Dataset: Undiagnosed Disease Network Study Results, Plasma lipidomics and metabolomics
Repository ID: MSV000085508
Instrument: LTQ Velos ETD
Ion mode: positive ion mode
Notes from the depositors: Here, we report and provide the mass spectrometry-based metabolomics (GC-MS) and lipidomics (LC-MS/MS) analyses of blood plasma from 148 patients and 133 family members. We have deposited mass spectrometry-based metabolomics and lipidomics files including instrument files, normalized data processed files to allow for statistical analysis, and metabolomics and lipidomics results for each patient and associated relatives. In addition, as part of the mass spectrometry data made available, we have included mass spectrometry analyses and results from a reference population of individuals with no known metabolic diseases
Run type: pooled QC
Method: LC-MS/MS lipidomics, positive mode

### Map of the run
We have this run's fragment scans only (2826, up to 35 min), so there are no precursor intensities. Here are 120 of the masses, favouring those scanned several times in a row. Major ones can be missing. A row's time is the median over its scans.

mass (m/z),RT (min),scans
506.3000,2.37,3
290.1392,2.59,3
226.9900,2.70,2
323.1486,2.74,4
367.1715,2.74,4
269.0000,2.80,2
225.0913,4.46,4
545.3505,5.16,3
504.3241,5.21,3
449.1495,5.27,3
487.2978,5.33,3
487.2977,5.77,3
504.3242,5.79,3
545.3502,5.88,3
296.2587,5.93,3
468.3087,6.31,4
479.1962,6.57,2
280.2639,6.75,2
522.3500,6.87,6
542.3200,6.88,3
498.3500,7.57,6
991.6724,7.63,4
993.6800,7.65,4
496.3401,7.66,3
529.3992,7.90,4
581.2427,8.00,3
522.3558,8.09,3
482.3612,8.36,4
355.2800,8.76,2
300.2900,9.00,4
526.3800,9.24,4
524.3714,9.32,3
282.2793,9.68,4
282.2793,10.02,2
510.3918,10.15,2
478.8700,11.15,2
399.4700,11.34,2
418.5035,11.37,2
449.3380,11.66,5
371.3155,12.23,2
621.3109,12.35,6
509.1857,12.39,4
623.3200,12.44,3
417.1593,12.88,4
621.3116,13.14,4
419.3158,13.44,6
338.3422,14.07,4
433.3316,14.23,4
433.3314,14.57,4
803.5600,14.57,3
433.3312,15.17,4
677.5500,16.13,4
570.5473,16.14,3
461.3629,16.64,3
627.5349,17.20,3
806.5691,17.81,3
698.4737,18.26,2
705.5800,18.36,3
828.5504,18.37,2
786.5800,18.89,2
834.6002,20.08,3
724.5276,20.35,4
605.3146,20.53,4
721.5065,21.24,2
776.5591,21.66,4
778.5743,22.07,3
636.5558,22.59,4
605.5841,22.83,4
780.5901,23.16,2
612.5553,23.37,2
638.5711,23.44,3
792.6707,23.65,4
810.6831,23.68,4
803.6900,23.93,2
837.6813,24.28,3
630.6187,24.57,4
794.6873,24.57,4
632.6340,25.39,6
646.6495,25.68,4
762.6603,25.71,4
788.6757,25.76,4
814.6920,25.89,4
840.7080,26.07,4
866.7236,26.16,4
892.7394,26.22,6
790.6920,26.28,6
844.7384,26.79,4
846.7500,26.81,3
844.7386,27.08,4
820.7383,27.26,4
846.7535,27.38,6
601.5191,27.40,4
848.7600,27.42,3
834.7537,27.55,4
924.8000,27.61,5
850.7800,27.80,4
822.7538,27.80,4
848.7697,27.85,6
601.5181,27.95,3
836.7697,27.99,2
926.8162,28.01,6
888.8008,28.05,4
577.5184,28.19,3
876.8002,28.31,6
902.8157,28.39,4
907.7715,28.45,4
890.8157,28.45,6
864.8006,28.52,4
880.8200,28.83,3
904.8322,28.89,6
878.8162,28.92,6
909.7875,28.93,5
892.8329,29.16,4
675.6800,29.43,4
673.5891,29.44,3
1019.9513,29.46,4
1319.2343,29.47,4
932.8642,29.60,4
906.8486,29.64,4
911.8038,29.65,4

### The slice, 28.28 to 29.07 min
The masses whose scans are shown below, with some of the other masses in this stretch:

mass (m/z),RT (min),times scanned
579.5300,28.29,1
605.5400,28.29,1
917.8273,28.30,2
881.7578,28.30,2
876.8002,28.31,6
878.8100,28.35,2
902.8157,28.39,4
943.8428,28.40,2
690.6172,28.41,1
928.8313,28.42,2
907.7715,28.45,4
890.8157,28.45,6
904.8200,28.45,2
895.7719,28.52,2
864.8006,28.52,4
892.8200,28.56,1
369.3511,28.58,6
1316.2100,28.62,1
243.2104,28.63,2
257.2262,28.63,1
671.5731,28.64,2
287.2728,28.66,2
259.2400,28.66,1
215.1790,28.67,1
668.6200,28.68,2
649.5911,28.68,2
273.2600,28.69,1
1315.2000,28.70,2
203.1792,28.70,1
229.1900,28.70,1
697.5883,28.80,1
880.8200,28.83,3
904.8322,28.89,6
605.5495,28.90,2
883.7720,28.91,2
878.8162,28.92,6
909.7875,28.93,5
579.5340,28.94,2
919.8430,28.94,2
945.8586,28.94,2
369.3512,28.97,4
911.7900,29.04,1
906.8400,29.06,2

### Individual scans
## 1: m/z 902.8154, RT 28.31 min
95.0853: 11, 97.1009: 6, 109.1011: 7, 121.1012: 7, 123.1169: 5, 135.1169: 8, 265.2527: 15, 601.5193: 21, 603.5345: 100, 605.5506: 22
triacylglycerol; TG 54:3; C57H104O6; [M+NH4]+.
Annotated peaks: 95.0853 C7H11+; 97.1009 C7H13+; 109.1011 C8H13+; 121.1012 C9H13+; 123.1169 C9H15+; 135.1169 C10H15+; 265.2527 C18H33O+; 601.5193 C39H69O4+; 603.5345 C39H71O4+; 605.5506 C39H73O4+

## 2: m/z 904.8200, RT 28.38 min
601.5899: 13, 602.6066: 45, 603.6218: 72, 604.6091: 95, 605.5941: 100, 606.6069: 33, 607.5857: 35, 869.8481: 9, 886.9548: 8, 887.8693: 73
Tentative composition C57H108NO6+. The selected precursor is its M+2 isotope peak.

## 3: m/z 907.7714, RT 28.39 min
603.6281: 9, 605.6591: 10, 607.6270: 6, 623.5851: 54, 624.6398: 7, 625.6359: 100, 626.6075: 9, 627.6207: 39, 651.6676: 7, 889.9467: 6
Comes out with scan 1, and the two masses fit one molecule, C57H104O6, as [M+NH4]+ there and [M+Na]+ here. The ion is then C57H104NaO6+.

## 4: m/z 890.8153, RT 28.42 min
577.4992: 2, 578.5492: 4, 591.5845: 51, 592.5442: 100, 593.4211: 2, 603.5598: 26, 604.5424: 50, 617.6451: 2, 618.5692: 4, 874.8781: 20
Composition C56H108NO6+; not identified further. Likely class: Glycerolipids. A better scan would help confirm this.
Annotated peaks: 603.5598 C39H73NO3+•; 604.5424 C39H72O4+•; 618.5692 C36H76NO6+

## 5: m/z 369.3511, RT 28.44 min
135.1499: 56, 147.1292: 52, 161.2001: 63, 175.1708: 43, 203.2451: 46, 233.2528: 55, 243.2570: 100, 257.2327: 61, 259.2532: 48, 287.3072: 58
Tentative composition C27H45+. A better scan would help confirm this. Some main peaks are unassigned, so the spectrum may be mixed.

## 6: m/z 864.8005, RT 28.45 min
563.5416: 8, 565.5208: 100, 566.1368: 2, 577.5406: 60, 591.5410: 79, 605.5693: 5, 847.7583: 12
Tentative composition C54H106NO6+. A better scan would help confirm this.
Annotated peaks: 563.5416 C37H71O3+; 565.5208 C36H69O4+

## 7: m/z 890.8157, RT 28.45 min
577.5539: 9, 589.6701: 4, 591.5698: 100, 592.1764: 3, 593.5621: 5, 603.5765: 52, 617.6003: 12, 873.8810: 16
Tentative composition C56H108NO6+.
Annotated peaks: 577.5539 C38H73O3+; 591.5698 C39H75O3+

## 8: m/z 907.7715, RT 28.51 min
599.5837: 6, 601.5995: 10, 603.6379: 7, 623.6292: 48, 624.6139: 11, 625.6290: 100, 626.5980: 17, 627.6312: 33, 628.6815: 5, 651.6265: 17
This mass peaks at the same time as that of scan 1, and together they fit one molecule, C57H104O6, as [M+NH4]+ there and [M+Na]+ here. That would make the ion C57H104NaO6+.
Annotated peaks: 625.6290 C44H81O+; 651.6265 C42H83O4+

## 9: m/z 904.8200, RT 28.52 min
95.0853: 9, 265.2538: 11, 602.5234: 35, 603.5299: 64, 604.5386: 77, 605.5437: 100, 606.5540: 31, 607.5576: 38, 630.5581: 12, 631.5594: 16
Fragments with one fitting formula: 95.0853 C7H11+. No confident formula. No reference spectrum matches.

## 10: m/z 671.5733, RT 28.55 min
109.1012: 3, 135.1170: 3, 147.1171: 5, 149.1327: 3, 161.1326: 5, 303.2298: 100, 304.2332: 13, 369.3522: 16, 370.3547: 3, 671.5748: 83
Tentatively the lipid CE 18:2 (C45H76O2, [M+Na]+).
Annotated peaks: 147.1171 C11H15+; 161.1326 C12H17+; 303.2298 C18H32NaO2+; 369.3522 C27H45+; 671.5748 C45H76NaO2+ (precursor)

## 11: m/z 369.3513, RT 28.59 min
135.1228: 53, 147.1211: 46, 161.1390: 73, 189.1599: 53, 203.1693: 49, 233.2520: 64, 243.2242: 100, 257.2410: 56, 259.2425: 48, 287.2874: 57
Composition C27H45+; not identified further. A better scan would help confirm this. Some main peaks are unassigned, so the spectrum may be mixed.

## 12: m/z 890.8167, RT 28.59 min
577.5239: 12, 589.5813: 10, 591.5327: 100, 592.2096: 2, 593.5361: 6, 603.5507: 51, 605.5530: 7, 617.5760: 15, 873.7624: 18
Tentative composition C56H108NO6+.
Annotated peaks: 591.5327 C38H71O4+; 617.5760 C40H75NO3+•

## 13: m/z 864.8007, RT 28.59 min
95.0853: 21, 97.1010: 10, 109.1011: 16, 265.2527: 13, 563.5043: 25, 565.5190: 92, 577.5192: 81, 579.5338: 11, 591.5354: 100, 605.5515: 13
Level 3: TG 51:1 | C54H102O6 | [M+NH4]+.
Annotated peaks: 95.0853 C7H11+; 97.1010 C7H13+; 109.1011 C8H13+; 265.2527 C18H33O+; 563.5043 C36H67O4+; 565.5190 C36H69O4+; 577.5192 C37H69O4+; 579.5338 C37H71O4+; 591.5354 C38H71O4+; 605.5515 C39H73O4+

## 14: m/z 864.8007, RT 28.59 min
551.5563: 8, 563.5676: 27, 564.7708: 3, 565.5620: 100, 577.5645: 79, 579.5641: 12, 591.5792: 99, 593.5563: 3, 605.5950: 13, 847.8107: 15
Tentative composition C54H106NO6+. A better scan would help confirm this.

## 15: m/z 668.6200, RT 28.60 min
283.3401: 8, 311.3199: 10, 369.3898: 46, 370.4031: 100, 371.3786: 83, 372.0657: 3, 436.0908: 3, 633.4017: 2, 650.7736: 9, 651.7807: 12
Tentative composition C41H82NO5+. A better scan would help confirm this.

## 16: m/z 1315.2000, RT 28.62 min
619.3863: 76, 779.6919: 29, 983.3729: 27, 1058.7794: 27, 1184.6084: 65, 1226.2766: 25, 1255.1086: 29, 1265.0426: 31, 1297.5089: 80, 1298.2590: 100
Tentative composition C90H156NO4+. This ion alone may not settle the call. Some main peaks are unassigned, so the spectrum may be mixed.

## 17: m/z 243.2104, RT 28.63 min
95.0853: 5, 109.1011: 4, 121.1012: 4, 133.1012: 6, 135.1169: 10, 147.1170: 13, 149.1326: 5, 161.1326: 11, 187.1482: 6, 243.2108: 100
Composition C18H27+; not identified further.
Annotated peaks: 95.0853 C7H11+ (C11H16 lost); 109.1011 C8H13+ (C10H14 lost); 121.1012 C9H13+ (C9H14 lost); 133.1012 C10H13+ (C8H14 lost); 135.1169 C10H15+ (C8H12 lost); 147.1170 C11H15+ (C7H12 lost); 149.1326 C11H17+ (C7H10 lost); 161.1326 C12H17+ (C6H10 lost); 187.1482 C14H19+ (C4H8 lost); 243.2108 C18H27+ (precursor)

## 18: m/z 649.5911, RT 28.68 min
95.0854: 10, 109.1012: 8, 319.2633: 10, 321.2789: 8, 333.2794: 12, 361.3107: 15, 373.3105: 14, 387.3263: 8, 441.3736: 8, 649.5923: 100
Comes out with scan 10, and the two masses fit one molecule, C45H76O2, as [M+Na]+ there and [M+H]+ here. Tentatively the lipid CE 18:2 (C45H76O2, [M+H]+).
Annotated peaks: 95.0854 C7H11+; 109.1012 C8H13+; 319.2633 C21H35O2+; 321.2789 C21H37O2+; 333.2794 C22H37O2+; 361.3107 C24H41O2+; 373.3105 C25H41O2+; 387.3263 C26H43O2+; 441.3736 C30H49O2+; 649.5923 C45H77O2+ (precursor)

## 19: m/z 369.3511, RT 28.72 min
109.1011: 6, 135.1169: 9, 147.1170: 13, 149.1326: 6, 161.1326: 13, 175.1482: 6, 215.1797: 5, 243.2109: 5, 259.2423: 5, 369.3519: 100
Composition C27H45+; not identified further.
Annotated peaks: 109.1011 C8H13+; 135.1169 C10H15+; 147.1170 C11H15+; 149.1326 C11H17+; 161.1326 C12H17+; 175.1482 C13H19+ (C14H26 lost); 215.1797 C16H23+ (C11H22 lost); 243.2109 C18H27+ (C9H18 lost); 259.2423 C19H31+ (C8H14 lost); 369.3519 C27H45+ (precursor)

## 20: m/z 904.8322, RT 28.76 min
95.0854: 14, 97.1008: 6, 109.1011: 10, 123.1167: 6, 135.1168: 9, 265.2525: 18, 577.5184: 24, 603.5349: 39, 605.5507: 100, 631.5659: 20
triacylglycerol; TG 54:2; C57H106O6; [M+NH4]+. Only the total of carbons and double bonds is known.
Annotated peaks: 95.0854 C7H11+; 97.1008 C7H13+; 109.1011 C8H13+; 123.1167 C9H15+; 135.1168 C10H15+; 265.2525 C18H33O+; 577.5184 C37H69O4+; 603.5349 C39H71O4+; 605.5507 C39H73O4+; 631.5659 C41H75O4+

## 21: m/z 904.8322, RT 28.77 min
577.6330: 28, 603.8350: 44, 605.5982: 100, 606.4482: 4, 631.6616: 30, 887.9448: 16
Composition C57H110NO6+; not identified further. A better scan would help confirm this.

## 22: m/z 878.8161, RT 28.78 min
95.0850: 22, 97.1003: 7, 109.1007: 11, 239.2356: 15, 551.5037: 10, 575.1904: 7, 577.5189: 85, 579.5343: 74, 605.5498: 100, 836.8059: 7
Level 3: TG 52:1 | C55H104O6 | [M+NH4]+.
Annotated peaks: 95.0850 C7H11+; 97.1003 C7H13+; 109.1007 C8H13+; 551.5037 C35H67O4+; 577.5189 C37H69O4+; 579.5343 C37H71O4+; 605.5498 C39H73O4+; 836.8059 C53H106NO5+ (C2H2O lost)

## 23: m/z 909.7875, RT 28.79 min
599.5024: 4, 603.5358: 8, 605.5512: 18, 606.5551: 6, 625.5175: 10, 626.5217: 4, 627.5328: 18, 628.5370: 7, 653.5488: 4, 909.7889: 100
Elutes with scan 20, and the two masses fit one molecule, C57H106O6, as [M+NH4]+ there and [M+Na]+ here. The ion is then C57H106NaO6+.
Annotated peaks: 603.5358 C39H71O4+; 605.5512 C39H73O4+; 625.5175 C39H70NaO4+; 653.5488 C41H74NaO4+; 909.7889 C57H106NaO6+ (precursor)

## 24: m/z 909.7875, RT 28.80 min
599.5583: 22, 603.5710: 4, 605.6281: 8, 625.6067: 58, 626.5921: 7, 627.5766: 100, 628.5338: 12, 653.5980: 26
Appears at about the same time as scan 20, and the two masses fit one molecule, C57H106O6, as [M+NH4]+ there and [M+Na]+ here. So this ion is probably C57H106NaO6+.

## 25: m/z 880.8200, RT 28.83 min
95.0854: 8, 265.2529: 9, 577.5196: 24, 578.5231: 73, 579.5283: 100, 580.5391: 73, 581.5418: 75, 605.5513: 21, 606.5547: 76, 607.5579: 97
Composition C55H108NO6+; not identified further. The selected precursor is its M+2 isotope peak.

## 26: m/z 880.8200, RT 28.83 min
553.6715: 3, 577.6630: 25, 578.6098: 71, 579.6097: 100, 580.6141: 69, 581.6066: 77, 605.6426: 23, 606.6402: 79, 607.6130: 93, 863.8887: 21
Tentative composition C55H108NO6+. The selected precursor is its M+2 isotope peak.

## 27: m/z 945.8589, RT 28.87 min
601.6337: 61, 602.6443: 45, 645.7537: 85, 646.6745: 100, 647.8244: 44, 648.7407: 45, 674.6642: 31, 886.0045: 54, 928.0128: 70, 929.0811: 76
Tentative composition C59H113N2O6+. This ion alone may not settle the call.

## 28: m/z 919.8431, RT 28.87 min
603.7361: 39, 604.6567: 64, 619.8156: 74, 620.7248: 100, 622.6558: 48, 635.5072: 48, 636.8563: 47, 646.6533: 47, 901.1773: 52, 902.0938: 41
Tentative composition C57H111N2O6+. This ion alone may not settle the call.

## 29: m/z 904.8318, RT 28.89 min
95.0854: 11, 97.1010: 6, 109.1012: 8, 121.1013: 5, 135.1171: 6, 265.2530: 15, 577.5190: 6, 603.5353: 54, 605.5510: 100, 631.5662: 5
triacylglycerol; TG 54:2; C57H106O6; [M+NH4]+.
Annotated peaks: 95.0854 C7H11+; 97.1010 C7H13+; 109.1012 C8H13+; 121.1013 C9H13+; 135.1171 C10H15+; 265.2530 C18H33O+; 577.5190 C37H69O4+; 603.5353 C39H71O4+; 605.5510 C39H73O4+; 631.5662 C41H75O4+

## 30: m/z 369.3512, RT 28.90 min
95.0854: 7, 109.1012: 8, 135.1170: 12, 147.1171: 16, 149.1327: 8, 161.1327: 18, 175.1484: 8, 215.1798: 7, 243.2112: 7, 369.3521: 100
Composition C27H45+; not identified further.
Annotated peaks: 95.0854 C7H11+; 109.1012 C8H13+; 135.1170 C10H15+; 147.1171 C11H15+; 149.1327 C11H17+; 161.1327 C12H17+; 175.1484 C13H19+ (C14H26 lost); 215.1798 C16H23+ (C11H22 lost); 243.2112 C18H27+ (C9H18 lost); 369.3521 C27H45+ (precursor)

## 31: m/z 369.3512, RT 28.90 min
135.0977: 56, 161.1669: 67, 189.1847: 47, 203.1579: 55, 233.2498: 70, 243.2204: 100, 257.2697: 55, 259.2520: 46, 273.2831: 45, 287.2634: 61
Composition C27H45+; not identified further. A better scan would help confirm this. Some main peaks are unassigned, so the spectrum may be mixed.

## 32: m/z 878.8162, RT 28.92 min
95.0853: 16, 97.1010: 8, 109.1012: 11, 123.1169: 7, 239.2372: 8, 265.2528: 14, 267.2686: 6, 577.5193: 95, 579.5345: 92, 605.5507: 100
Lipid: TG 52:1 (C55H104O6, [M+NH4]+). Sum composition; the individual chains are not resolved.
Annotated peaks: 95.0853 C7H11+; 97.1010 C7H13+; 109.1012 C8H13+; 123.1169 C9H15+; 239.2372 C16H31O+; 265.2528 C18H33O+; 267.2686 C18H35O+; 577.5193 C37H69O4+; 579.5345 C37H71O4+; 605.5507 C39H73O4+

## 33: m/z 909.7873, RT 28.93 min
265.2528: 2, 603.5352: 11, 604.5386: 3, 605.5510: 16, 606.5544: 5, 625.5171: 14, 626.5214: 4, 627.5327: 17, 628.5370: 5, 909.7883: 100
Comes out with scan 20, and together they fit one molecule, C57H106O6, as [M+NH4]+ there and [M+Na]+ here. That would make the ion C57H106NaO6+.
Annotated peaks: 265.2528 C18H33O+; 605.5510 C39H73O4+; 625.5171 C39H70NaO4+; 909.7883 C57H106NaO6+ (precursor)

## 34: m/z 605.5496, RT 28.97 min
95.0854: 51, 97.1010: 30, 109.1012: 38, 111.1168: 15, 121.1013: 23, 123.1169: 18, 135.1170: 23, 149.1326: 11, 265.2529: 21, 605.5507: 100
Composition C39H73O4+; not identified further.
Annotated peaks: 95.0854 C7H11+; 97.1010 C7H13+; 109.1012 C8H13+; 111.1168 C8H15+; 121.1013 C9H13+; 123.1169 C9H15+; 135.1170 C10H15+; 149.1326 C11H17+; 265.2529 C18H33O+; 605.5507 C39H73O4+ (precursor)

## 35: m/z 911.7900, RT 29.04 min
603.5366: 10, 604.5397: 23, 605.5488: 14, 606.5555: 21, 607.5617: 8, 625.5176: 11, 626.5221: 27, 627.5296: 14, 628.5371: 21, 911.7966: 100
No confident formula. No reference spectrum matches.

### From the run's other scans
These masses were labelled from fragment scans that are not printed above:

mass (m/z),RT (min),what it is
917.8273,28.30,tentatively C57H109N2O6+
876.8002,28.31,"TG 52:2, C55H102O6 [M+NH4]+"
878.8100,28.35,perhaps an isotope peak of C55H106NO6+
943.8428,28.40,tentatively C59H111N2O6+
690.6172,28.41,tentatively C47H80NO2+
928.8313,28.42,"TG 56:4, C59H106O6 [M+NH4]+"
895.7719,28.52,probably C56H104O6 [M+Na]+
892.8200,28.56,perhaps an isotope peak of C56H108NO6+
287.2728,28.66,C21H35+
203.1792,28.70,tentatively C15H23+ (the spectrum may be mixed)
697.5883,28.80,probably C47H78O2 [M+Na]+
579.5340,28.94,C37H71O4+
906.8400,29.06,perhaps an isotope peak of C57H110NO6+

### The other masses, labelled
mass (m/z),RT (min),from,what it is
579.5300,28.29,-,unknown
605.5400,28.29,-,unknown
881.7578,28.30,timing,probably [M+Na]+ of the molecule that gives 876.8002 (TG 52:2)
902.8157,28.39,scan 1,"TG 54:3, C57H104O6 [M+NH4]+"
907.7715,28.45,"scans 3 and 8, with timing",probably [M+Na]+ of the molecule that gives 902.8157 (TG 54:3)
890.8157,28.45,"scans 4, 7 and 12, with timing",probably [M+NH4]+ of the molecule that gives 895.7719 (C56H104O6)
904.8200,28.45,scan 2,perhaps an isotope peak of C57H108NO6+
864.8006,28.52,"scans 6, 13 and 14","TG 51:1, C54H102O6 [M+NH4]+"
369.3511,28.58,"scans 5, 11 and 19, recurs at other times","tentatively C27H45+ (the spectrum may be mixed) (perhaps background, or a peak's tail)"
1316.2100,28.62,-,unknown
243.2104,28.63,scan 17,C18H27+
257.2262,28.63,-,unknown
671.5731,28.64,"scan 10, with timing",probably [M+Na]+ of the molecule that gives 649.5911 (tentatively CE 18:2)
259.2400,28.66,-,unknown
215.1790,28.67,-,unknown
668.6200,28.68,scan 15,tentatively C41H82NO5+
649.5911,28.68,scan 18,"tentatively CE 18:2, C45H76O2 [M+H]+"
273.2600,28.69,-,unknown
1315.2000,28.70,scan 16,tentatively C90H156NO4+ (the spectrum may be mixed)
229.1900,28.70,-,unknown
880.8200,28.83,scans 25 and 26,perhaps an isotope peak of C55H108NO6+
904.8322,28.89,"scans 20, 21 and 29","TG 54:2, C57H106O6 [M+NH4]+"
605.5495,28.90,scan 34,C39H73O4+
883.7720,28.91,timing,probably [M+Na]+ of the molecule that gives 878.8162 (TG 52:1)
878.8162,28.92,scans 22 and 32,"TG 52:1, C55H104O6 [M+NH4]+"
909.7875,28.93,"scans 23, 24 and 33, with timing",probably [M+Na]+ of the molecule that gives 904.8322 (TG 54:2)
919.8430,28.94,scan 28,tentatively C57H111N2O6+
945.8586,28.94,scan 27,tentatively C59H113N2O6+
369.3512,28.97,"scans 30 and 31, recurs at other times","C27H45+ (perhaps background, or a peak's tail)"
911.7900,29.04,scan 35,unknown

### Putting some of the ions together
- At 28.31 min, 2 masses probably come from one molecule, TG 52:2 (C55H102O6): 876.8002 [M+NH4]+ and 881.7578 [M+Na]+.
- At 28.39 min, 2 masses probably come from one molecule, TG 54:3 (C57H104O6): 902.8157 [M+NH4]+ and 907.7715 [M+Na]+.
- At 28.52 min, 2 masses probably come from one molecule, C56H104O6: 895.7719 [M+Na]+ and 890.8157 [M+NH4]+.
- At 28.68 min, 2 masses probably come from one molecule, tentatively CE 18:2 (C45H76O2): 649.5911 [M+H]+ and 671.5731 [M+Na]+.
- At 28.89 min, 2 masses probably come from one molecule, TG 54:2 (C57H106O6): 904.8322 [M+NH4]+ and 909.7875 [M+Na]+.
- At 28.92 min, 2 masses probably come from one molecule, TG 52:1 (C55H104O6): 878.8162 [M+NH4]+ and 883.7720 [M+Na]+.